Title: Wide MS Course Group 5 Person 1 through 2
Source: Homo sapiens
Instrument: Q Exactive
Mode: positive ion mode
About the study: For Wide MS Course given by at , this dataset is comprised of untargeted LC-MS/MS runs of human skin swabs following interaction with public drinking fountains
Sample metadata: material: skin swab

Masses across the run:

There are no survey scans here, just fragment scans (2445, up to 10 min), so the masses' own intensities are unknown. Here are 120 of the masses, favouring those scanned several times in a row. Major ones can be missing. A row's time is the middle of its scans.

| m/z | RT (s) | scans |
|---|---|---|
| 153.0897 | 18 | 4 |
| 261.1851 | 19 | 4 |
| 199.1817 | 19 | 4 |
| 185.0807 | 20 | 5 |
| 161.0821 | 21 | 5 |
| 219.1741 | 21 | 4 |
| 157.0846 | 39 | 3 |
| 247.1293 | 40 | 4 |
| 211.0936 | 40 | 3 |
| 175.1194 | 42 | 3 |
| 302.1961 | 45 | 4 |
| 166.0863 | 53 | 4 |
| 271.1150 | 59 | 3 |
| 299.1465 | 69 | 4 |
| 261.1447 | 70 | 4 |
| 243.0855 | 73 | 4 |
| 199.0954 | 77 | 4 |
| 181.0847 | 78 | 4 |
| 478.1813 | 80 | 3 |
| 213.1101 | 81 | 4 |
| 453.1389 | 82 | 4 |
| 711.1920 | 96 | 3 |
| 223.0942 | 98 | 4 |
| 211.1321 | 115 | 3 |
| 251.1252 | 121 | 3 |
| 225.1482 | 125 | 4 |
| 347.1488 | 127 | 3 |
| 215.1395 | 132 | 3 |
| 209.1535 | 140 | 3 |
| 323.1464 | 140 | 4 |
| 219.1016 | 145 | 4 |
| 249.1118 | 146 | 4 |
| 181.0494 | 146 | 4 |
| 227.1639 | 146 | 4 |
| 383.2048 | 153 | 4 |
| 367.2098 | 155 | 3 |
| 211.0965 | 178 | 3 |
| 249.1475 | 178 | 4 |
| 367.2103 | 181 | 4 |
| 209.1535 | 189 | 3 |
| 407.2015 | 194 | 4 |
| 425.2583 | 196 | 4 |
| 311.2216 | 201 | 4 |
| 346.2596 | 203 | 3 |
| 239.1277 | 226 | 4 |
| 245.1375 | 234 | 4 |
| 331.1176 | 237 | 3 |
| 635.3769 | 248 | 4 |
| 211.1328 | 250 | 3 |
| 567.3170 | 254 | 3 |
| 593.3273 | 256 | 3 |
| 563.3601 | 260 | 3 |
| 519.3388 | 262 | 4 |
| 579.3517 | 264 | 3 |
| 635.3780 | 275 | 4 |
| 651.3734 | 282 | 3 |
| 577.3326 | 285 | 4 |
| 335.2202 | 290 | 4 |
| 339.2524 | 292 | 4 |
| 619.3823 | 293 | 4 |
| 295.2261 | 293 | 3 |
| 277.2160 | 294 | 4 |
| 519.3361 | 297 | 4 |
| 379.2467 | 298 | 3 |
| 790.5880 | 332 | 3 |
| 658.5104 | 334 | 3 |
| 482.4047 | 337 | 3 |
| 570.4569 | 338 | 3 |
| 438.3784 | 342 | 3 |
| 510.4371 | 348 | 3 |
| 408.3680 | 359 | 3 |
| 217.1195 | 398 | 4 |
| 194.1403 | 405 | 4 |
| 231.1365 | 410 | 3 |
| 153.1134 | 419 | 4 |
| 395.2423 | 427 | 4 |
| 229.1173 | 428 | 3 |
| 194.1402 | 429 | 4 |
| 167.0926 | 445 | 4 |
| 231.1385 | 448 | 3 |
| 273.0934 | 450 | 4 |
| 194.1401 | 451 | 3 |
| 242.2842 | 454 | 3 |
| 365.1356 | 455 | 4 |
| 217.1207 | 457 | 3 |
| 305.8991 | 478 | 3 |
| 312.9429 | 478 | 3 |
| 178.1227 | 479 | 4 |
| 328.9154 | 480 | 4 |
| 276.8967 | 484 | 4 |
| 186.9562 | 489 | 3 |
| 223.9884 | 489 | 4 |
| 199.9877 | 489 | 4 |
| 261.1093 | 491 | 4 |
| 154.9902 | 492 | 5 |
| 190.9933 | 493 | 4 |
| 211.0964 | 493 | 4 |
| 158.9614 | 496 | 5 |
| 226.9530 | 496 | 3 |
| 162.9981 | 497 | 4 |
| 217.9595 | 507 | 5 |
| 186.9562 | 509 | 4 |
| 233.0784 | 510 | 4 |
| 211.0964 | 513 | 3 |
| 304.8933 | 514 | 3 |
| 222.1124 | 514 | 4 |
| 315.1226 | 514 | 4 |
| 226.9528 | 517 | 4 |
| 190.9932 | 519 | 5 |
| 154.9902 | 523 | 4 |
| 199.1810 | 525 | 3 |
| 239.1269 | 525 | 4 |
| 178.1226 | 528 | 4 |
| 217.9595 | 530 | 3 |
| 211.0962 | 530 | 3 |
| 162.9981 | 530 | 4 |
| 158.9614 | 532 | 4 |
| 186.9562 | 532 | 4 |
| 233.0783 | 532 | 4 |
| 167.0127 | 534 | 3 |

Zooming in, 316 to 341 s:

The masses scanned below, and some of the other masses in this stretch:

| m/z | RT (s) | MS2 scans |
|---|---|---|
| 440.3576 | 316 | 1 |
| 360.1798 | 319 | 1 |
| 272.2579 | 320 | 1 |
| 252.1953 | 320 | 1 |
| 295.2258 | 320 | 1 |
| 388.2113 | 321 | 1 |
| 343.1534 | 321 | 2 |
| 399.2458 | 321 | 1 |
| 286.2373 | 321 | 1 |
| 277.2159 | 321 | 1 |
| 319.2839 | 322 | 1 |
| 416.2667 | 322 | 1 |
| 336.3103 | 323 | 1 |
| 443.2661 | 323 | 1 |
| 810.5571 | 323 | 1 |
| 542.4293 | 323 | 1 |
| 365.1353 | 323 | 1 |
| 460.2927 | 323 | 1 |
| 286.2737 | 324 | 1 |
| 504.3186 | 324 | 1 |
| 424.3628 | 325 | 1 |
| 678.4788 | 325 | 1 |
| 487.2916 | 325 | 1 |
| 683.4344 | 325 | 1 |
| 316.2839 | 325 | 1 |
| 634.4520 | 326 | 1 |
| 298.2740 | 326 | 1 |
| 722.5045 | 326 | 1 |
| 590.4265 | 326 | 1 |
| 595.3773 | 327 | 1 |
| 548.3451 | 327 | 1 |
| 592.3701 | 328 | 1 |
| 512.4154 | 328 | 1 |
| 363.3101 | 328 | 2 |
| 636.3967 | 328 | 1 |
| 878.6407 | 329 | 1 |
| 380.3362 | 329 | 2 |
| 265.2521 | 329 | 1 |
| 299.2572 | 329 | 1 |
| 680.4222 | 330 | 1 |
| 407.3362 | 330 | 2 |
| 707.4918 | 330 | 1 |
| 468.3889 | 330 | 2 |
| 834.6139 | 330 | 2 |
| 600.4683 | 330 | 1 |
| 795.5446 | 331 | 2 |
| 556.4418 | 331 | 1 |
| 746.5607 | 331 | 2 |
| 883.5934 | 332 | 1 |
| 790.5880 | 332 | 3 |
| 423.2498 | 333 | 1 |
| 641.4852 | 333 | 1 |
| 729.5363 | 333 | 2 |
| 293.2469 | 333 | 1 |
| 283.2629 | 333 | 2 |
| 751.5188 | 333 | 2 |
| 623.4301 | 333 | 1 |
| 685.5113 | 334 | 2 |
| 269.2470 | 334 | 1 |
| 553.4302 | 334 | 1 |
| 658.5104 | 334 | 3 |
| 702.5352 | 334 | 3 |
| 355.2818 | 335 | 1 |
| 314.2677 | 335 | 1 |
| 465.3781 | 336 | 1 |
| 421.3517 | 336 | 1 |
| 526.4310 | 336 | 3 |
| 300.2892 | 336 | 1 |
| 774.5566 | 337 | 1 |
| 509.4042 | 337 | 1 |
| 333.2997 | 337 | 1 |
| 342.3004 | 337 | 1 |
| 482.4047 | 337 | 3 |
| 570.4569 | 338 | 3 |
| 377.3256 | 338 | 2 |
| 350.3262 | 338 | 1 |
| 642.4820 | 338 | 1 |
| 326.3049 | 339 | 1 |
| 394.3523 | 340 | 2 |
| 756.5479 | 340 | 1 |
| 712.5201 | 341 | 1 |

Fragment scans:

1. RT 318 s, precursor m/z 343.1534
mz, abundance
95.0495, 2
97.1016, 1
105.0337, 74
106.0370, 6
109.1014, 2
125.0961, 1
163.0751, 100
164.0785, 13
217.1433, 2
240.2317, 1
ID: Tentatively Di(propylene glycol) dibenzoate, CC(COCC(C)OC(=O)c1ccccc1)OC(=O)c1ccccc1 (C20H22O5, [M+H]+). Class: Benzene and substituted derivatives.
Ranked candidates for C20H22O5 [M+H]+:
  Di(propylene glycol) dibenzoate, CC(COCC(C)OC(=O)c1ccccc1)OC(=O)c1ccccc1 (0.61)
  2-(2-benzoyloxypropoxy)propyl benzoate, CC(COC(=O)c1ccccc1)OCC(C)OC(=O)c1ccccc1 (0.11)
  3-(3-benzoyloxypropoxy)propyl benzoate, O=C(OCCCOCCCOC(=O)c1ccccc1)c1ccccc1 (0.10)
  2-(1-benzoyloxypropan-2-yloxy)propyl benzoate, CC(COC(=O)c1ccccc1)OC(C)COC(=O)c1ccccc1 (0.09)
  none of these (0.09)
Peaks:
  163.0751: C10H11O2+
  105.0337: C7H5O+

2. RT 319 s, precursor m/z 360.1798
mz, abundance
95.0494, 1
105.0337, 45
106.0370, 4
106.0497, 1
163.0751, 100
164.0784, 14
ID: Elutes with scan 1, and the two masses fit one molecule, C20H22O5, as [M+H]+ there and [M+NH4]+ here. Tentatively Di(propylene glycol) dibenzoate, CC(COCC(C)OC(=O)c1ccccc1)OC(=O)c1ccccc1 (C20H22O5, [M+NH4]+). Class: Benzene and substituted derivatives.
Ranked candidates for C20H22O5 [M+NH4]+:
  Di(propylene glycol) dibenzoate, CC(COCC(C)OC(=O)c1ccccc1)OC(=O)c1ccccc1 (0.63)
  2-(2-benzoyloxypropoxy)propyl benzoate, CC(COC(=O)c1ccccc1)OCC(C)OC(=O)c1ccccc1 (0.14)
  2-(1-benzoyloxypropan-2-yloxy)propyl benzoate, CC(COC(=O)c1ccccc1)OC(C)COC(=O)c1ccccc1 (0.06)
  3-(3-benzoyloxypropoxy)propyl benzoate, O=C(OCCCOCCCOC(=O)c1ccccc1)c1ccccc1 (0.04)
  none of these (0.13)
Peaks:
  163.0751: C10H11O2+
  105.0337: C7H5O+

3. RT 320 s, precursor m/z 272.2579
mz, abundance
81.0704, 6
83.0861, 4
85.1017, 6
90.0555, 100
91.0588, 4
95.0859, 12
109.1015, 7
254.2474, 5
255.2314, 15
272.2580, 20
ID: The ion is C16H34NO2+.
Peaks:
  272.2580: precursor
  255.2314: C16H31O2+
  254.2474: C16H32NO+
  109.1015: C8H13+
  95.0859: C7H11+
  90.0555: C3H8NO2+
  85.1017: C6H13+
  81.0704: C6H9+

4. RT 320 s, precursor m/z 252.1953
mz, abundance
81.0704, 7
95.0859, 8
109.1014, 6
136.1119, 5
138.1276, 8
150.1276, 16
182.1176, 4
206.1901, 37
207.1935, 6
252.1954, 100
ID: The ion is C15H26NO2+.
Peaks:
  252.1954: precursor
  206.1901: C14H24N+
  182.1176: C10H16NO2+
  150.1276: C10H16N+
  138.1276: C9H16N+
  136.1119: C9H14N+
  109.1014: C8H13+
  95.0859: C7H11+
  81.0704: C6H9+

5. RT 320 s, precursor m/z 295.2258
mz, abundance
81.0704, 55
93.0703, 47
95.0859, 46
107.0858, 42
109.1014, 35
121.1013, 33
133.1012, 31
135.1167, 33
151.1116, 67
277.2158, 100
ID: Likely formula C18H30O3 ([M+H]+, ion C18H31O3+). Class: Fatty Acyls.
Peaks:
  277.2158: C18H29O2+
  151.1116: C10H15O+
  135.1167: C10H15+
  133.1012: C10H13+
  121.1013: C9H13+
  109.1014: C8H13+
  107.0858: C8H11+
  95.0859: C7H11+
  93.0703: C7H9+
  81.0704: C6H9+

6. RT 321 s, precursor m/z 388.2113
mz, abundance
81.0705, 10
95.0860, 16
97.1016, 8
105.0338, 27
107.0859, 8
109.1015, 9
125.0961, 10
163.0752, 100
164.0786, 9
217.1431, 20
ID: The ion is C22H30NO5+.
Peaks:
  217.1431: C11H21O4+
  163.0752: C10H11O2+
  109.1015: C8H13+
  107.0859: C8H11+
  105.0338: C7H5O+
  97.1016: C7H13+
  95.0860: C7H11+
  81.0705: C6H9+

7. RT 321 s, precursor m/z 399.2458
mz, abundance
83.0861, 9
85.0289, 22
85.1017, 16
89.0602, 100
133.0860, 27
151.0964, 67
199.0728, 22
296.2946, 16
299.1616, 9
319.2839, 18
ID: Low-mass fragments fit 133.0860 C6H13O3+, 89.0602 C4H9O2+, 85.1017 C6H13+, 85.0289 C4H5O2+, 83.0861 C6H11+. Commonly read as 133.0860 (polyethylene glycol unit), 89.0602 (polyethylene glycol unit), though other structures fit.

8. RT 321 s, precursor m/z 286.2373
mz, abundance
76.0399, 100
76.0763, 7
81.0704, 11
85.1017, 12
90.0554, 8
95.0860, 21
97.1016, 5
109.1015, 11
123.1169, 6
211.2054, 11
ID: [M+H]+ of C16H31NO3. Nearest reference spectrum Gly-C14:0, CCCCCCCCCCCCCC(=O)NCC(=O)O; the fit is partial, so an isomer is as likely. Chain, branch and double-bond positions are not determined. (Organic acids and derivatives > Carboxylic acids and derivatives).
Peaks:
  211.2054: C14H27O+
  123.1169: C9H15+
  109.1015: C8H13+
  97.1016: C7H13+
  95.0860: C7H11+
  85.1017: C6H13+
  81.0704: C6H9+
  76.0399: C2H6NO2+

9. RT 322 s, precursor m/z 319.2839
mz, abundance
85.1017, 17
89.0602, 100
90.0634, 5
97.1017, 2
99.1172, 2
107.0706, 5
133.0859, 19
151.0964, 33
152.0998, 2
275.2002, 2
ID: Level 3: C18H38O4 | [M+H]+ | Triethylene Glycol Monododecyl Ether or isomer | CCCCCCCCCCCCOCCOCCOCCO The spectrum does not place double bonds or branches.
Peaks:
  151.0964: C6H15O4+
  107.0706: C4H11O3+
  99.1172: C7H15+
  97.1017: C7H13+
  85.1017: C6H13+

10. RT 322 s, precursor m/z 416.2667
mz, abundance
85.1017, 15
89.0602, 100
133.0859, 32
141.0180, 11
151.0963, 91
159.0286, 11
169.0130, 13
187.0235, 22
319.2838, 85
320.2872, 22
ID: Tentatively 2-[2-(2-dodecoxyethoxy)ethoxy]ethyl hydrogen sulfate, CCCCCCCCCCCCOCCOCCOCCOS(=O)(=O)O or a related isomer (C18H38O7S, [M+NH4]+). Class: Organic sulfuric acids and derivatives.
Peaks:
  319.2838: C18H39O4+
  159.0286: C6H7O5+
  151.0963: C6H15O4+
  141.0180: C6H5O4+
  133.0859: C6H13O3+
  89.0602: C4H9O2+
  85.1017: C6H13+

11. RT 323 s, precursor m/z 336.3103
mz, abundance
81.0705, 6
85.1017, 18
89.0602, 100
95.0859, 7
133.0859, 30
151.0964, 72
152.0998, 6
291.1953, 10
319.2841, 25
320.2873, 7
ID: Appears at about the same time as scan 9, and together they fit one molecule, C18H38O4, as [M+H]+ there and [M+NH4]+ here. Tentatively Triethylene Glycol Monododecyl Ether, CCCCCCCCCCCCOCCOCCOCCO or a related isomer (C18H38O4, [M+NH4]+). Class: Organooxygen compounds.
Peaks:
  319.2841: C18H39O4+
  151.0964: C6H15O4+
  95.0859: C7H11+
  85.1017: C6H13+
  81.0705: C6H9+

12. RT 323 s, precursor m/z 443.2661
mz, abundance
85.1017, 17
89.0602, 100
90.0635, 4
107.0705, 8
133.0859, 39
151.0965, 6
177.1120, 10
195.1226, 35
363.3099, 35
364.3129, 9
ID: [M+H]+ of C20H42O8S; probably CCCCCCCCCCCCOCCOCCOCCOCCOS(=O)(=O)O or a near isomer. Class: Organic sulfuric acids and derivatives.
Peaks:
  363.3099: C20H43O5+
  195.1226: C8H19O5+
  177.1120: C8H17O4+
  151.0965: C6H15O4+
  133.0859: C6H13O3+
  107.0705: C4H11O3+
  89.0602: C4H9O2+
  85.1017: C6H13+

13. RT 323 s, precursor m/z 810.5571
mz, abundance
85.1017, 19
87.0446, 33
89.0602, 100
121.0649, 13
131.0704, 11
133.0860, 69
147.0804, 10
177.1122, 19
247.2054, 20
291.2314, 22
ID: Tentatively CCCCCCCCCc1ccc(OCCOCCOCCOCCOCCOCCOCCOCCOCCOCCOCCOCCOCCO)cc1 or a related isomer (C41H76O14, [M+NH4]+). Class: Phenol ethers.
Ranked candidates for C41H76O14 [M+NH4]+:
  CCCCCCCCCc1ccc(OCCOCCOCCOCCOCCOCCOCCOCCOCCOCCOCCOCCOCCO)cc1 (0.23)
  CCCCCCC(C)(C)c1ccc(OCCOCCOCCOCCOCCOCCOCCOCCOCCOCCOCCOCCOCCO)cc1 (0.05)
  CCC(C)CCC(CC)c1ccc(OCCOCCOCCOCCOCCOCCOCCOCCOCCOCCOCCOCCOCCO)cc1 (0.05)
  CCCCCC(C)(CC)c1ccc(OCCOCCOCCOCCOCCOCCOCCOCCOCCOCCOCCOCCOCCO)cc1 (0.03)
  none of these (0.64)
Peaks:
  291.2314: C19H31O2+
  247.2054: C17H27O+
  177.1122: C8H17O4+
  147.0804: C10H11O+
  133.0860: C6H13O3+
  131.0704: C6H11O3+
  121.0649: C8H9O+
  89.0602: C4H9O2+
  87.0446: C4H7O2+
  85.1017: C6H13+

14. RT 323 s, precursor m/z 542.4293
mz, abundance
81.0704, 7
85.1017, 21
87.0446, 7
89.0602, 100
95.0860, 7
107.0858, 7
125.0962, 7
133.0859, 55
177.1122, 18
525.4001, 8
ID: Tentatively CCCCCCCCCCCOCCOCCOCCOCCOCCOCCOCCOCCO or a related isomer (C27H56O9, [M+NH4]+). Class: Organooxygen compounds.
Peaks:
  525.4001: C27H57O9+
  177.1122: C8H17O4+
  133.0859: C6H13O3+
  107.0858: C8H11+
  95.0860: C7H11+
  89.0602: C4H9O2+
  87.0446: C4H7O2+
  85.1017: C6H13+
  81.0704: C6H9+

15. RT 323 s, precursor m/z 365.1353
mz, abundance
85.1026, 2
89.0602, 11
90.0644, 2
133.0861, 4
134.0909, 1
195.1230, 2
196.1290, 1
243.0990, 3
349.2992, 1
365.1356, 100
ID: Comes out with scan 1, and the two masses fit one molecule, C20H22O5, as [M+H]+ there and [M+Na]+ here. The ion is then C20H22NaO5+.
Peaks:
  365.1356: precursor
  243.0990: C13H16NaO3+

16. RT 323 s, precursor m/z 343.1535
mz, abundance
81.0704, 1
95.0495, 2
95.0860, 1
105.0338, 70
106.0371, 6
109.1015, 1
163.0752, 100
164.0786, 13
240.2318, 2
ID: Tentatively Di(propylene glycol) dibenzoate, CC(COCC(C)OC(=O)c1ccccc1)OC(=O)c1ccccc1 (C20H22O5, [M+H]+). Class: Benzene and substituted derivatives.
Ranked candidates for C20H22O5 [M+H]+:
  Di(propylene glycol) dibenzoate, CC(COCC(C)OC(=O)c1ccccc1)OC(=O)c1ccccc1 (0.61)
  2-(2-benzoyloxypropoxy)propyl benzoate, CC(COC(=O)c1ccccc1)OCC(C)OC(=O)c1ccccc1 (0.11)
  3-(3-benzoyloxypropoxy)propyl benzoate, O=C(OCCCOCCCOC(=O)c1ccccc1)c1ccccc1 (0.10)
  2-(1-benzoyloxypropan-2-yloxy)propyl benzoate, CC(COC(=O)c1ccccc1)OC(C)COC(=O)c1ccccc1 (0.09)
  none of these (0.09)
Peaks:
  163.0752: C10H11O2+
  105.0338: C7H5O+

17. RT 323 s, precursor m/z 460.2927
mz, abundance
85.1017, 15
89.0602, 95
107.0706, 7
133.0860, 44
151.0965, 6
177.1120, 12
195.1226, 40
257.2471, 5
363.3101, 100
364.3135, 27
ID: Elutes with scan 12, and the two masses fit one molecule, C20H42O8S, as [M+H]+ there and [M+NH4]+ here. [M+NH4]+ of C20H42O8S; probably CCCCCCCCCCCCOCCOCCOCCOCCOS(=O)(=O)O or a near isomer. Class: Organic sulfuric acids and derivatives.
Peaks:
  363.3101: C20H43O5+
  257.2471: C16H33O2+
  195.1226: C8H19O5+
  177.1120: C8H17O4+
  151.0965: C6H15O4+
  133.0860: C6H13O3+
  107.0706: C4H11O3+
  89.0602: C4H9O2+
  85.1017: C6H13+

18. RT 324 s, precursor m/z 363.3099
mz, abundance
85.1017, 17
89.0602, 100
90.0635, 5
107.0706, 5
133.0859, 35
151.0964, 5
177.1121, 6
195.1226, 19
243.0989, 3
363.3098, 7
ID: The ion is C20H43O5+. Class: Organooxygen compounds.
Peaks:
  363.3098: precursor
  195.1226: C8H19O5+
  151.0964: C6H15O4+
  107.0706: C4H11O3+
  85.1017: C6H13+

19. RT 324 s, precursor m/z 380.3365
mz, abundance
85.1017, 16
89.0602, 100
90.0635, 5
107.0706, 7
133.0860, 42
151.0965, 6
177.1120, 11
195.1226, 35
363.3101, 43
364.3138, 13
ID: [M+NH4]+ of C20H42O5; probably 3,6,9,12-Tetraoxatetracosan-1-ol, CCCCCCCCCCCCOCCOCCOCCOCCO or a near isomer. Class: Organooxygen compounds.
Peaks:
  363.3101: C20H43O5+
  195.1226: C8H19O5+
  151.0965: C6H15O4+
  107.0706: C4H11O3+
  85.1017: C6H13+

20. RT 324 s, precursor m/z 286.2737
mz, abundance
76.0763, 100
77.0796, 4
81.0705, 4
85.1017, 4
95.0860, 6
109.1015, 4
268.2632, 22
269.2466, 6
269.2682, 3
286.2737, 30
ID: Tentatively N-(2-hydroxypropyl)tetradecanamide, CCCCCCCCCCCCCC(=O)NCC(C)O or a related isomer (C17H35NO2, [M+H]+). Class: Fatty Acyls.
Peaks:
  286.2737: precursor
  269.2466: C17H33O2+
  268.2632: C17H34NO+
  95.0860: C7H11+
  76.0763: C3H10NO+

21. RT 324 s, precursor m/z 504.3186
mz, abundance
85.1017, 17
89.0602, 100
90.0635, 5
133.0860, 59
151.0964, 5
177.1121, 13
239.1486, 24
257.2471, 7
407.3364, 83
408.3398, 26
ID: [M+NH4]+ of C22H46O9S; probably C12-alkyl-5-ethoxy-sulfate, CCCCCCCCCCCCOCCOCCOCCOCCOCCOS(=O)(=O)O or a near isomer. Class: Organic sulfuric acids and derivatives.
Peaks:
  407.3364: C22H47O6+
  257.2471: C16H33O2+
  239.1486: C10H23O6+
  177.1121: C8H17O4+
  151.0964: C6H15O4+
  133.0860: C6H13O3+
  89.0602: C4H9O2+
  85.1017: C6H13+

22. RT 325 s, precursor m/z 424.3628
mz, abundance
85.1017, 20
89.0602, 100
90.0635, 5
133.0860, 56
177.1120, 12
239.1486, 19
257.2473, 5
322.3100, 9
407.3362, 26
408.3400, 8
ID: [M+NH4]+ of C22H46O6; probably Laureth-5, CCCCCCCCCCCCOCCOCCOCCOCCOCCO or a near isomer. Class: Organooxygen compounds.
Peaks:
  407.3362: C22H47O6+
  322.3100: C21H40NO+
  239.1486: C10H23O6+
  85.1017: C6H13+

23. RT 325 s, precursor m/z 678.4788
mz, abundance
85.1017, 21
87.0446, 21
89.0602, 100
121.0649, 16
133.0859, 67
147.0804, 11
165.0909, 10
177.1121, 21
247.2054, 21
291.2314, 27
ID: Tentatively CCCCCCCCCc1ccc(OCCOCCOCCOCCOCCOCCOCCOCCOCCOCCO)cc1 or a related isomer (C35H64O11, [M+NH4]+). Class: Phenol ethers.
Ranked candidates for C35H64O11 [M+NH4]+:
  CCCCCCCCCc1ccc(OCCOCCOCCOCCOCCOCCOCCOCCOCCOCCO)cc1 (0.18)
  CCCCCCC(C)(C)c1ccc(OCCOCCOCCOCCOCCOCCOCCOCCOCCOCCO)cc1 (0.14)
  CC(C)CC(C)CC(C)c1ccc(OCCOCCOCCOCCOCCOCCOCCOCCOCCOCCO)cc1 (0.06)
  none of these (0.62)
Peaks:
  291.2314: C19H31O2+
  247.2054: C17H27O+
  177.1121: C8H17O4+
  165.0909: C10H13O2+
  147.0804: C10H11O+
  133.0859: C6H13O3+
  121.0649: C8H9O+
  89.0602: C4H9O2+
  87.0446: C4H7O2+
  85.1017: C6H13+

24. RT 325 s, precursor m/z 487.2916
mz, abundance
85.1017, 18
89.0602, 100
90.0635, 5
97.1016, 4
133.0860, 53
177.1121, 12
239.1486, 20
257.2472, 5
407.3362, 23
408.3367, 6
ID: Comes out with scan 21, and together they fit one molecule, C22H46O9S, as [M+NH4]+ there and [M+H]+ here. Tentatively C12-alkyl-5-ethoxy-sulfate, CCCCCCCCCCCCOCCOCCOCCOCCOCCOS(=O)(=O)O or a related isomer (C22H46O9S, [M+H]+). Class: Organic sulfuric acids and derivatives.
Peaks:
  407.3362: C22H47O6+
  257.2472: C16H33O2+
  239.1486: C10H23O6+
  177.1121: C8H17O4+
  133.0860: C6H13O3+
  97.1016: C7H13+
  89.0602: C4H9O2+
  85.1017: C6H13+

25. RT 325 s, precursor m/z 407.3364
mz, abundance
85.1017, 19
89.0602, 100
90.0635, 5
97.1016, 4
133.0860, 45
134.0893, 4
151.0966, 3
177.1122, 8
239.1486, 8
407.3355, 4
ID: C22H46O6, [M+H]+: Laureth-5 or an isomer (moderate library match). CCCCCCCCCCCCOCCOCCOCCOCCOCCO The spectrum does not place double bonds or branches. Compound class: Organic oxygen compounds > Organooxygen compounds.
Peaks:
  407.3355: precursor
  239.1486: C10H23O6+
  151.0966: C6H15O4+
  97.1016: C7H13+
  85.1017: C6H13+

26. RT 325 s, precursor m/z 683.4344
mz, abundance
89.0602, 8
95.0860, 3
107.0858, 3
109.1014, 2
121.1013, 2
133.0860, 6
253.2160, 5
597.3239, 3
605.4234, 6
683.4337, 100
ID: Appears at about the same time as scan 23, and together they fit one molecule, C35H64O11, as [M+NH4]+ there and [M+Na]+ here. Tentatively CCCCCCCCCc1ccc(OCCOCCOCCOCCOCCOCCOCCOCCOCCOCCO)cc1 or a related isomer (C35H64O11, [M+Na]+). This ion alone may not settle the call.
Peaks:
  683.4337: precursor
  597.3239: C29H50NaO11+
  253.2160: C16H29O2+
  133.0860: C6H13O3+
  121.1013: C9H13+
  109.1014: C8H13+
  107.0858: C8H11+
  95.0860: C7H11+
  89.0602: C4H9O2+

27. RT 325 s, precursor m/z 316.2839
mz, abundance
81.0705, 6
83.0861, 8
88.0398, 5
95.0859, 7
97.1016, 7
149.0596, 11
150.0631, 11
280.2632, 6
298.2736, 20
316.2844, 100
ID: Best ion formula, uncertain: C18H38NO3+.
Peaks:
  316.2844: precursor
  298.2736: C18H36NO2+
  280.2632: C18H34NO+
  97.1016: C7H13+
  95.0859: C7H11+
  88.0398: C3H6NO2+
  83.0861: C6H11+
  81.0705: C6H9+

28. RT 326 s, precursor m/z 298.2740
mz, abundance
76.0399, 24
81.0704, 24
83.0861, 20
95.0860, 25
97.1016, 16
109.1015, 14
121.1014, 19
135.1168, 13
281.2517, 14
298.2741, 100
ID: The ion is C18H36NO2+. Class: Organonitrogen compounds.
Peaks:
  298.2741: precursor
  135.1168: C10H15+
  121.1014: C9H13+
  109.1015: C8H13+
  97.1016: C7H13+
  95.0860: C7H11+
  83.0861: C6H11+
  81.0704: C6H9+
  76.0399: C2H6NO2+

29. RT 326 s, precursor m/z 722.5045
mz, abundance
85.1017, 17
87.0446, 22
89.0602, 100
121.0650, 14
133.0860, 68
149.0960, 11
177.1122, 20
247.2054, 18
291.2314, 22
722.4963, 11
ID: Tentatively CCCCCCCCCc1ccc(OCCOCCOCCOCCOCCOCCOCCOCCOCCOCCOCCO)cc1 or a related isomer (C37H68O12, [M+NH4]+). Class: Phenol ethers.
Ranked candidates for C37H68O12 [M+NH4]+:
  CCCCCCCCCc1ccc(OCCOCCOCCOCCOCCOCCOCCOCCOCCOCCOCCO)cc1 (0.34)
  CCCCCCC(C)(C)c1ccc(OCCOCCOCCOCCOCCOCCOCCOCCOCCOCCOCCO)cc1 (0.09)
  CCC(C)CCC(CC)c1ccc(OCCOCCOCCOCCOCCOCCOCCOCCOCCOCCOCCO)cc1 (0.04)
  none of these (0.53)
Peaks:
  291.2314: C19H31O2+
  247.2054: C17H27O+
  177.1122: C8H17O4+
  149.0960: C10H13O+
  133.0860: C6H13O3+
  121.0650: C8H9O+
  89.0602: C4H9O2+
  87.0446: C4H7O2+
  85.1017: C6H13+

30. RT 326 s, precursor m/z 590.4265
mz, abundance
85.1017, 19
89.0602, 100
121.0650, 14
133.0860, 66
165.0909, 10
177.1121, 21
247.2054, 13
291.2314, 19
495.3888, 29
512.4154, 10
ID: Tentatively CCCCCCCCCc1ccc(OCCOCCOCCOCCOCCOCCOCCOCCO)cc1 or a related isomer (C31H56O9, [M+NH4]+). Class: Phenol ethers.
Ranked candidates for C31H56O9 [M+NH4]+:
  CCCCCCCCCc1ccc(OCCOCCOCCOCCOCCOCCOCCOCCO)cc1 (0.34)
  CCCCCCCCCc1ccccc1OCCOCCOCCOCCOCCOCCOCCOCCO (0.07)
  CCCCCCC(C)(C)c1ccc(OCCOCCOCCOCCOCCOCCOCCOCCO)cc1 (0.04)
  none of these (0.55)
Peaks:
  495.3888: C26H55O8+
  291.2314: C19H31O2+
  247.2054: C17H27O+
  165.0909: C10H13O2+
  121.0650: C8H9O+
  85.1017: C6H13+

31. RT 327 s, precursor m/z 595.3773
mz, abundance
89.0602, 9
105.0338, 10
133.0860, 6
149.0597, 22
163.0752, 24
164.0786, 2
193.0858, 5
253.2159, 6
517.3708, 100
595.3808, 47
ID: Low-mass fragments fit 133.0860 C6H13O3+, 89.0602 C4H9O2+.

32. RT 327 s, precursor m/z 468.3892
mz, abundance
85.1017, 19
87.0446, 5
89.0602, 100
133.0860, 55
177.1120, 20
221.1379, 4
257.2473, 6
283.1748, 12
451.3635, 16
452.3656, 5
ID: Likely formula C24H50O7 ([M+NH4]+, ion C24H54NO7+). Class: Organooxygen compounds.
Ranked candidates for C24H50O7 [M+NH4]+:
  Hexaethylene glycol monododecyl ether, CCCCCCCCCCCCOCCOCCOCCOCCOCCOCCO (0.38)
  CCCCCCCCCCC(C)OCCOCCOCCOCCOCCOCCO (in silico) (0.05)
  none of these (0.57)
Peaks:
  451.3635: C24H51O7+
  283.1748: C12H27O7+
  257.2473: C16H33O2+
  87.0446: C4H7O2+
  85.1017: C6H13+

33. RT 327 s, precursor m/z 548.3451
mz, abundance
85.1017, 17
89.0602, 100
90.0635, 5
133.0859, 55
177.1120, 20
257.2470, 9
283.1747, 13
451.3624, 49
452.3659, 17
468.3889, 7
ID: Tentatively CCCCCCCCCCCCOCCOCCOCCOCCOCCOCCOS(=O)(=O)O or a related isomer (C24H50O10S, [M+NH4]+). Class: Organic sulfuric acids and derivatives.
Peaks:
  451.3624: C24H51O7+
  283.1747: C12H27O7+
  257.2470: C16H33O2+
  177.1120: C8H17O4+
  133.0859: C6H13O3+
  89.0602: C4H9O2+
  85.1017: C6H13+

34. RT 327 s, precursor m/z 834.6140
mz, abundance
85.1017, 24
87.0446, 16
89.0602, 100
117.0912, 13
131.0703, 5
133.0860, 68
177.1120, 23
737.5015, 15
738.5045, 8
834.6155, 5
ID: Tentatively CCCCCCCCCCCCCOCCOCCOCCOCCOCCOCCOCCOCCOCCOCCOCCOCCOCCOCCO or a related isomer (C41H84O15, [M+NH4]+). Class: Organooxygen compounds.
Ranked candidates for C41H84O15 [M+NH4]+:
  CCCCCCCCCCCCCOCCOCCOCCOCCOCCOCCOCCOCCOCCOCCOCCOCCOCCOCCO (0.37)
  CC(C)CCCCCCCCCCOCCOCCOCCOCCOCCOCCOCCOCCOCCOCCOCCOCCOCCOCCO (0.05)
  none of these (0.58)
Peaks:
  834.6155: precursor
  177.1120: C8H17O4+
  133.0860: C6H13O3+
  131.0703: C6H11O3+
  117.0912: C6H13O2+
  89.0602: C4H9O2+
  87.0446: C4H7O2+
  85.1017: C6H13+

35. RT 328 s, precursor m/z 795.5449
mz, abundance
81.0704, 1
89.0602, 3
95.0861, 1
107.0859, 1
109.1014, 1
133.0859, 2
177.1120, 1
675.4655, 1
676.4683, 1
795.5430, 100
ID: Low-mass fragments fit 133.0859 C6H13O3+, 109.1014 C8H13+, 107.0859 C8H11+, 95.0861 C7H11+, 89.0602 C4H9O2+, 81.0704 C6H9+. Commonly read as 133.0859 (polyethylene glycol unit), 89.0602 (polyethylene glycol unit), though other structures fit.

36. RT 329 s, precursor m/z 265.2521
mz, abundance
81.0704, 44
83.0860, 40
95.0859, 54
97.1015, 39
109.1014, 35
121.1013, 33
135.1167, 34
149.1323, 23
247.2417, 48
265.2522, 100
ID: The ion is C18H33O+.
Peaks:
  265.2522: precursor
  247.2417: C18H31+
  149.1323: C11H17+
  135.1167: C10H15+
  121.1013: C9H13+
  109.1014: C8H13+
  97.1015: C7H13+
  95.0859: C7H11+
  83.0860: C6H11+
  81.0704: C6H9+

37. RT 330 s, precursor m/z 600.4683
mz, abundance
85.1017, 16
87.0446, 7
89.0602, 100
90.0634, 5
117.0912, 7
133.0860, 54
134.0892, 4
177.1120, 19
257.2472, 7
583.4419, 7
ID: The ion is C30H66NO10+. Class: Organooxygen compounds.
Peaks:
  583.4419: C30H63O10+
  257.2472: C16H33O2+
  177.1120: C8H17O4+
  133.0860: C6H13O3+
  117.0912: C6H13O2+
  89.0602: C4H9O2+
  87.0446: C4H7O2+
  85.1017: C6H13+

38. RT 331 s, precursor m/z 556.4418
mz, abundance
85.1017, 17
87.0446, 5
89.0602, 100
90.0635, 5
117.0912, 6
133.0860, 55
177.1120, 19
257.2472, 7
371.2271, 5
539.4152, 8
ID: The ion is C28H62NO9+. Class: Organooxygen compounds.
Peaks:
  539.4152: C28H59O9+
  371.2271: C16H35O9+
  257.2472: C16H33O2+
  177.1120: C8H17O4+
  133.0860: C6H13O3+
  117.0912: C6H13O2+
  89.0602: C4H9O2+
  87.0446: C4H7O2+
  85.1017: C6H13+

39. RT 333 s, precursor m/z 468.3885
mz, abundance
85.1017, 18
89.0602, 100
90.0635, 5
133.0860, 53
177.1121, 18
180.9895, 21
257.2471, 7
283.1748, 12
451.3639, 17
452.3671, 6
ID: Likely formula C24H50O7 ([M+NH4]+, ion C24H54NO7+). Class: Organooxygen compounds.
Ranked candidates for C24H50O7 [M+NH4]+:
  Hexaethylene glycol monododecyl ether, CCCCCCCCCCCCOCCOCCOCCOCCOCCOCCO (0.44)
  none of these (0.56)
Peaks:
  451.3639: C24H51O7+
  283.1748: C12H27O7+
  257.2471: C16H33O2+
  85.1017: C6H13+

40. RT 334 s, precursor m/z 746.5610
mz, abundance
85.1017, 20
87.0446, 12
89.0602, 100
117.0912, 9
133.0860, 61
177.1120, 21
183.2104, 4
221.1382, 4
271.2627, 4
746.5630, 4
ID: Tentatively CCCCCCCCCCCCCOCCOCCOCCOCCOCCOCCOCCOCCOCCOCCOCCOCCO or a related isomer (C37H76O13, [M+NH4]+).
Ranked candidates for C37H76O13 [M+NH4]+:
  CCCCCCCCCCCCCOCCOCCOCCOCCOCCOCCOCCOCCOCCOCCOCCOCCO (0.37)
  CC(C)CCCCCCCCCCOCCOCCOCCOCCOCCOCCOCCOCCOCCOCCOCCOCCO (0.04)
  none of these (0.59)
Peaks:
  746.5630: precursor
  271.2627: C17H35O2+
  221.1382: C10H21O5+
  177.1120: C8H17O4+
  133.0860: C6H13O3+
  117.0912: C6H13O2+
  89.0602: C4H9O2+
  87.0446: C4H7O2+
  85.1017: C6H13+

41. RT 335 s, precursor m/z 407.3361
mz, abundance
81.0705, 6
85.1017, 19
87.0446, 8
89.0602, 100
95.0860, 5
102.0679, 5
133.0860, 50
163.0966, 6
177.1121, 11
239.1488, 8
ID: [M+H]+ of C22H46O6; probably Laureth-5, CCCCCCCCCCCCOCCOCCOCCOCCOCCO or a near isomer. Class: Organooxygen compounds.
Peaks:
  239.1488: C10H23O6+
  163.0966: C7H15O4+
  95.0860: C7H11+
  87.0446: C4H7O2+
  85.1017: C6H13+
  81.0705: C6H9+

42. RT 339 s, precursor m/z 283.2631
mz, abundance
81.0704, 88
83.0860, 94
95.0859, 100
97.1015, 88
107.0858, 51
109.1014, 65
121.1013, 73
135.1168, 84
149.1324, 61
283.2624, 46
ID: C18H34O2, [M+H]+: FA 18:1 or an isomer (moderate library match). Double-bond position and branching are not determined. Compound class: fatty acid.
Peaks:
  283.2624: precursor
  149.1324: C11H17+
  135.1168: C10H15+
  121.1013: C9H13+
  109.1014: C8H13+
  107.0858: C8H11+
  97.1015: C7H13+
  95.0859: C7H11+
  83.0860: C6H11+
  81.0704: C6H9+

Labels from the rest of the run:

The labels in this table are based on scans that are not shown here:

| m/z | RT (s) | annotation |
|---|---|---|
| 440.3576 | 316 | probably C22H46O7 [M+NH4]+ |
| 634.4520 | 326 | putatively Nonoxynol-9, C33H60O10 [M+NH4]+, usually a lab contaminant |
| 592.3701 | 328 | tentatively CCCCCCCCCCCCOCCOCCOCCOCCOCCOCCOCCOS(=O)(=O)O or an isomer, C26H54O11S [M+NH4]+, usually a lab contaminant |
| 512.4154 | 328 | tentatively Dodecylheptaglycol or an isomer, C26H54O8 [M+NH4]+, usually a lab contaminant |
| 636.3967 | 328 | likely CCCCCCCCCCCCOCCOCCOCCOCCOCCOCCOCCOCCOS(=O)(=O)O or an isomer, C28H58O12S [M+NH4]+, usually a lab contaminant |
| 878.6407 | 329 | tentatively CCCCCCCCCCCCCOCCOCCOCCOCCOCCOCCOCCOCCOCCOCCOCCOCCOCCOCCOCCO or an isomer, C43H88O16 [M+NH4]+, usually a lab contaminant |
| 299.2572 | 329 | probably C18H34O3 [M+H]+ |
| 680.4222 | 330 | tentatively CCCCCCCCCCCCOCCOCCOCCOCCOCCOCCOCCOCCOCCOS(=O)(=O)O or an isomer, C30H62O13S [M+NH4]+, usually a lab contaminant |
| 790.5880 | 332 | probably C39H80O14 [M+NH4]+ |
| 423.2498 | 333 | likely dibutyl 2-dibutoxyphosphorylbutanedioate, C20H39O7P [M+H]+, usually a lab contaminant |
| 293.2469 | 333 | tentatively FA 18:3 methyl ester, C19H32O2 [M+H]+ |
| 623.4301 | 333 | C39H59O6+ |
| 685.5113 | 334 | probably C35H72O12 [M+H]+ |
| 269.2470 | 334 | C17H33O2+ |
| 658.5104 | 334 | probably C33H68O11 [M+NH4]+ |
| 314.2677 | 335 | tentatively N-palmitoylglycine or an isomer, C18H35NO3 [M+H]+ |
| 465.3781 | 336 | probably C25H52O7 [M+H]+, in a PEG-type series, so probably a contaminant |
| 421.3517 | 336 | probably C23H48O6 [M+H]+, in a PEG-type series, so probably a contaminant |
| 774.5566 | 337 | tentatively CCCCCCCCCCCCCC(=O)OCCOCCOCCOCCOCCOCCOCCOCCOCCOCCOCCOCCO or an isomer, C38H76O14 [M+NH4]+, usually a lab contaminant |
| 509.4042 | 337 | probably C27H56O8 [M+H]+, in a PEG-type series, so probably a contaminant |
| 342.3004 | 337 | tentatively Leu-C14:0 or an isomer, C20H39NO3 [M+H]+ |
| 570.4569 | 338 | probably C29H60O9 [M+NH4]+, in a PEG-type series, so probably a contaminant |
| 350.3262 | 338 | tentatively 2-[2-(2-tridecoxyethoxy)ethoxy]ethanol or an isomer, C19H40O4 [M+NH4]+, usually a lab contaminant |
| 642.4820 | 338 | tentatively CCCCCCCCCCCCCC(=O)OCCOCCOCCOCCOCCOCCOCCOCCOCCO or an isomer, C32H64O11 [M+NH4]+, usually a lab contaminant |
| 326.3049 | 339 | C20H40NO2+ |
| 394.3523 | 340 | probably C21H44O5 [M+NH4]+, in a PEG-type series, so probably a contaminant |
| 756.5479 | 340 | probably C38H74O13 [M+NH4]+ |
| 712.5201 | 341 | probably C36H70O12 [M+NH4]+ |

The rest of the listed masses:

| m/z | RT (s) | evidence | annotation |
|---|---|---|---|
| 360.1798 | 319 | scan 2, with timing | probably [M+NH4]+ of the molecule that gives 343.1534 (tentatively Di(propylene glycol) dibenzoate), usually a lab contaminant |
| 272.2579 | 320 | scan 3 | C16H34NO2+ |
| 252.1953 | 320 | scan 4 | C15H26NO2+ |
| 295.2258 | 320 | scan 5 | probably C18H30O3 [M+H]+ |
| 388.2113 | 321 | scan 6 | C22H30NO5+ |
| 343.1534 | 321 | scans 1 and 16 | tentatively Di(propylene glycol) dibenzoate, C20H22O5 [M+H]+, usually a lab contaminant |
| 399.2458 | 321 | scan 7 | unknown |
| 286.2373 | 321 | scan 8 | tentatively Gly-C14:0 or an isomer, C16H31NO3 [M+H]+ |
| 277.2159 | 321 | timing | probably [M+H-H2O]+ of the molecule that gives 295.2258 (C18H30O3) |
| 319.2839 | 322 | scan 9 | tentatively Triethylene Glycol Monododecyl Ether or an isomer, C18H38O4 [M+H]+, usually a lab contaminant |
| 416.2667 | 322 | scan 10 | tentatively 2-[2-(2-dodecoxyethoxy)ethoxy]ethyl hydrogen sulfate or an isomer, C18H38O7S [M+NH4]+, usually a lab contaminant |
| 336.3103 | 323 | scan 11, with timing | probably [M+NH4]+ of the molecule that gives 319.2839 (tentatively Triethylene Glycol Monododecyl Ether or an isomer), usually a lab contaminant |
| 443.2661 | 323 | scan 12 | likely CCCCCCCCCCCCOCCOCCOCCOCCOS(=O)(=O)O or an isomer, C20H42O8S [M+H]+, usually a lab contaminant |
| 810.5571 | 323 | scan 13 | tentatively CCCCCCCCCc1ccc(OCCOCCOCCOCCOCCOCCOCCOCCOCCOCCOCCOCCOCCO)cc1 or an isomer, C41H76O14 [M+NH4]+, usually a lab contaminant |
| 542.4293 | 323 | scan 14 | tentatively CCCCCCCCCCCOCCOCCOCCOCCOCCOCCOCCOCCO or an isomer, C27H56O9 [M+NH4]+, usually a lab contaminant |
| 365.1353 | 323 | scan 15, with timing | probably [M+Na]+ of the molecule that gives 343.1534 (tentatively Di(propylene glycol) dibenzoate), usually a lab contaminant |
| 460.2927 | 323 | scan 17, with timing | probably [M+NH4]+ of the molecule that gives 443.2661 (likely CCCCCCCCCCCCOCCOCCOCCOCCOS(=O)(=O)O or an isomer), usually a lab contaminant |
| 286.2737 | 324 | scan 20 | tentatively N-(2-hydroxypropyl)tetradecanamide or an isomer, C17H35NO2 [M+H]+, usually a lab contaminant |
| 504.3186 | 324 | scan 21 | likely C12-alkyl-5-ethoxy-sulfate or an isomer, C22H46O9S [M+NH4]+, usually a lab contaminant |
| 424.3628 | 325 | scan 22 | likely Laureth-5 or an isomer, C22H46O6 [M+NH4]+, usually a lab contaminant |
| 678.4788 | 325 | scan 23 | tentatively CCCCCCCCCc1ccc(OCCOCCOCCOCCOCCOCCOCCOCCOCCOCCO)cc1 or an isomer, C35H64O11 [M+NH4]+, usually a lab contaminant |
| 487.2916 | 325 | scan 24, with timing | probably [M+H]+ of the molecule that gives 504.3186 (likely C12-alkyl-5-ethoxy-sulfate or an isomer), usually a lab contaminant |
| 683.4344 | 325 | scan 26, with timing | probably [M+Na]+ of the molecule that gives 678.4788 (C35H64O11), usually a lab contaminant |
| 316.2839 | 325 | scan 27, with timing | probably [M+NH4]+ of the molecule that gives 299.2572 (C18H34O3) |
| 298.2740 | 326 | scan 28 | C18H36NO2+ |
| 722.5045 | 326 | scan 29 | tentatively CCCCCCCCCc1ccc(OCCOCCOCCOCCOCCOCCOCCOCCOCCOCCOCCO)cc1 or an isomer, C37H68O12 [M+NH4]+, usually a lab contaminant |
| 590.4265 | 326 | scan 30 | tentatively CCCCCCCCCc1ccc(OCCOCCOCCOCCOCCOCCOCCOCCO)cc1 or an isomer, C31H56O9 [M+NH4]+, usually a lab contaminant |
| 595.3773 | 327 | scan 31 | unknown |
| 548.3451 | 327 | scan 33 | tentatively CCCCCCCCCCCCOCCOCCOCCOCCOCCOCCOS(=O)(=O)O or an isomer, C24H50O10S [M+NH4]+, usually a lab contaminant |
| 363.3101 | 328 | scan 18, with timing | probably [M+H]+ of the molecule that gives 380.3362 (likely 3,6,9,12-Tetraoxatetracosan-1-ol or an isomer), usually a lab contaminant |
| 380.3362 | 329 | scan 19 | likely 3,6,9,12-Tetraoxatetracosan-1-ol or an isomer, C20H42O5 [M+NH4]+, usually a lab contaminant |
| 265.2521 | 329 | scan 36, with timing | probably [M+H-H2O]+ of the molecule that gives 283.2629 (tentatively FA 18:1 or an isomer) |
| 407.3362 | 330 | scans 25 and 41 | likely Laureth-5 or an isomer, C22H46O6 [M+H]+, usually a lab contaminant |
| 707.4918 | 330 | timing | probably [M+Na]+ of the molecule that gives 685.5113 (C35H72O12) |
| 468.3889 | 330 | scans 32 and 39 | probably C24H50O7 [M+NH4]+, in a PEG-type series, so probably a contaminant |
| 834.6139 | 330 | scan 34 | tentatively CCCCCCCCCCCCCOCCOCCOCCOCCOCCOCCOCCOCCOCCOCCOCCOCCOCCOCCO or an isomer, C41H84O15 [M+NH4]+, usually a lab contaminant |
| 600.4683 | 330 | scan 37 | C30H66NO10+, in a PEG-type series, so probably a contaminant |
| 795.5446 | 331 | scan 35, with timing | probably [M+Na]+ of the molecule that gives 790.5880 (C39H80O14) |
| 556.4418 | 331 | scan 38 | C28H62NO9+, in a PEG-type series, so probably a contaminant |
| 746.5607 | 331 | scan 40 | tentatively CCCCCCCCCCCCCOCCOCCOCCOCCOCCOCCOCCOCCOCCOCCOCCOCCO or an isomer, C37H76O13 [M+NH4]+, usually a lab contaminant |
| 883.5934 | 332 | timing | probably [M+Na]+ of the molecule that gives 878.6407 (C43H88O16), usually a lab contaminant |
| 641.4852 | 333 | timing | probably [M+H]+ of the molecule that gives 658.5104 (C33H68O11) |
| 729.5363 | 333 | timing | probably [M+H]+ of the molecule that gives 746.5607 (C37H76O13), usually a lab contaminant |
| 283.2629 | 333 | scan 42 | tentatively FA 18:1 or an isomer, C18H34O2 [M+H]+ |
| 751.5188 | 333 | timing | probably [M+Na]+ of the molecule that gives 746.5607 (C37H76O13), usually a lab contaminant |
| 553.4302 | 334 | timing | probably [M+H]+ of the molecule that gives 570.4569 (C29H60O9), in a PEG-type series, so probably a contaminant |
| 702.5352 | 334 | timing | probably [M+NH4]+ of the molecule that gives 685.5113 (C35H72O12) |
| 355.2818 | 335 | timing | probably [M+Na]+ of the molecule that gives 350.3262 (tentatively 2-[2-(2-tridecoxyethoxy)ethoxy]ethanol or an isomer), usually a lab contaminant |
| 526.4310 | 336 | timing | probably [M+NH4]+ of the molecule that gives 509.4042 (C27H56O8), in a PEG-type series, so probably a contaminant |
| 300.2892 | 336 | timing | probably [M+NH4]+ of the molecule that gives 283.2629 (tentatively FA 18:1 or an isomer) |
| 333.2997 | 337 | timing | probably [M+H]+ of the molecule that gives 350.3262 (tentatively 2-[2-(2-tridecoxyethoxy)ethoxy]ethanol or an isomer), usually a lab contaminant |
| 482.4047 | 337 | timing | probably [M+NH4]+ of the molecule that gives 465.3781 (C25H52O7), in a PEG-type series, so probably a contaminant |
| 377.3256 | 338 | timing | probably [M+H]+ of the molecule that gives 394.3523 (C21H44O5), in a PEG-type series, so probably a contaminant |

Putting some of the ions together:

- At 320 s, 2 masses probably come from one molecule, C18H30O3: 295.2258 [M+H]+ and 277.2159 [M+H-H2O]+.
- At 321 s, 3 masses probably come from one molecule, tentatively Di(propylene glycol) dibenzoate (C20H22O5), usually a lab contaminant: 343.1534 [M+H]+, 365.1353 [M+Na]+ and 360.1798 [M+NH4]+.
- At 322 s, 2 masses probably come from one molecule, tentatively Triethylene Glycol Monododecyl Ether or an isomer (C18H38O4), usually a lab contaminant: 319.2839 [M+H]+ and 336.3103 [M+NH4]+.
- At 323 s, 2 masses probably come from one molecule, likely CCCCCCCCCCCCOCCOCCOCCOCCOS(=O)(=O)O or an isomer (C20H42O8S), usually a lab contaminant: 443.2661 [M+H]+ and 460.2927 [M+NH4]+.
- At 324 s, 2 masses probably come from one molecule, likely C12-alkyl-5-ethoxy-sulfate or an isomer (C22H46O9S), usually a lab contaminant: 504.3186 [M+NH4]+ and 487.2916 [M+H]+.
- At 325 s, 2 masses probably come from one molecule, tentatively CCCCCCCCCc1ccc(OCCOCCOCCOCCOCCOCCOCCOCCOCCOCCO)cc1 or an isomer (C35H64O11), usually a lab contaminant: 678.4788 [M+NH4]+ and 683.4344 [M+Na]+.
- At 329 s, 2 masses probably come from one molecule, tentatively CCCCCCCCCCCCCOCCOCCOCCOCCOCCOCCOCCOCCOCCOCCOCCOCCOCCOCCOCCO or an isomer (C43H88O16), usually a lab contaminant: 878.6407 [M+NH4]+ and 883.5934 [M+Na]+.
- At 329 s, 2 masses probably come from one molecule, likely 3,6,9,12-Tetraoxatetracosan-1-ol or an isomer (C20H42O5), usually a lab contaminant: 380.3362 [M+NH4]+ and 363.3101 [M+H]+.
- At 329 s, 2 masses probably come from one molecule, C18H34O3: 299.2572 [M+H]+ and 316.2839 [M+NH4]+.
- At 331 s, 3 masses probably come from one molecule, tentatively CCCCCCCCCCCCCOCCOCCOCCOCCOCCOCCOCCOCCOCCOCCOCCOCCO or an isomer (C37H76O13), usually a lab contaminant: 746.5607 [M+NH4]+, 729.5363 [M+H]+ and 751.5188 [M+Na]+.
- At 332 s, 2 masses probably come from one molecule, C39H80O14: 790.5880 [M+NH4]+ and 795.5446 [M+Na]+.
- At 333 s, 3 masses probably come from one molecule, tentatively FA 18:1 or an isomer (C18H34O2): 283.2629 [M+H]+, 300.2892 [M+NH4]+ and 265.2521 [M+H-H2O]+.
- At 334 s, 3 masses probably come from one molecule, C35H72O12: 685.5113 [M+H]+, 707.4918 [M+Na]+ and 702.5352 [M+NH4]+.
- At 334 s, 2 masses probably come from one molecule, C33H68O11: 658.5104 [M+NH4]+ and 641.4852 [M+H]+.
- At 336 s, 2 masses probably come from one molecule, C25H52O7, in a PEG-type series, so probably a contaminant: 465.3781 [M+H]+ and 482.4047 [M+NH4]+.
- At 337 s, 2 masses probably come from one molecule, C27H56O8, in a PEG-type series, so probably a contaminant: 509.4042 [M+H]+ and 526.4310 [M+NH4]+.
- At 338 s, 2 masses probably come from one molecule, C29H60O9, in a PEG-type series, so probably a contaminant: 570.4569 [M+NH4]+ and 553.4302 [M+H]+.
- At 338 s, 3 masses probably come from one molecule, tentatively 2-[2-(2-tridecoxyethoxy)ethoxy]ethanol or an isomer (C19H40O4), usually a lab contaminant: 350.3262 [M+NH4]+, 333.2997 [M+H]+ and 355.2818 [M+Na]+.
- At 340 s, 2 masses probably come from one molecule, C21H44O5, in a PEG-type series, so probably a contaminant: 394.3523 [M+NH4]+ and 377.3256 [M+H]+.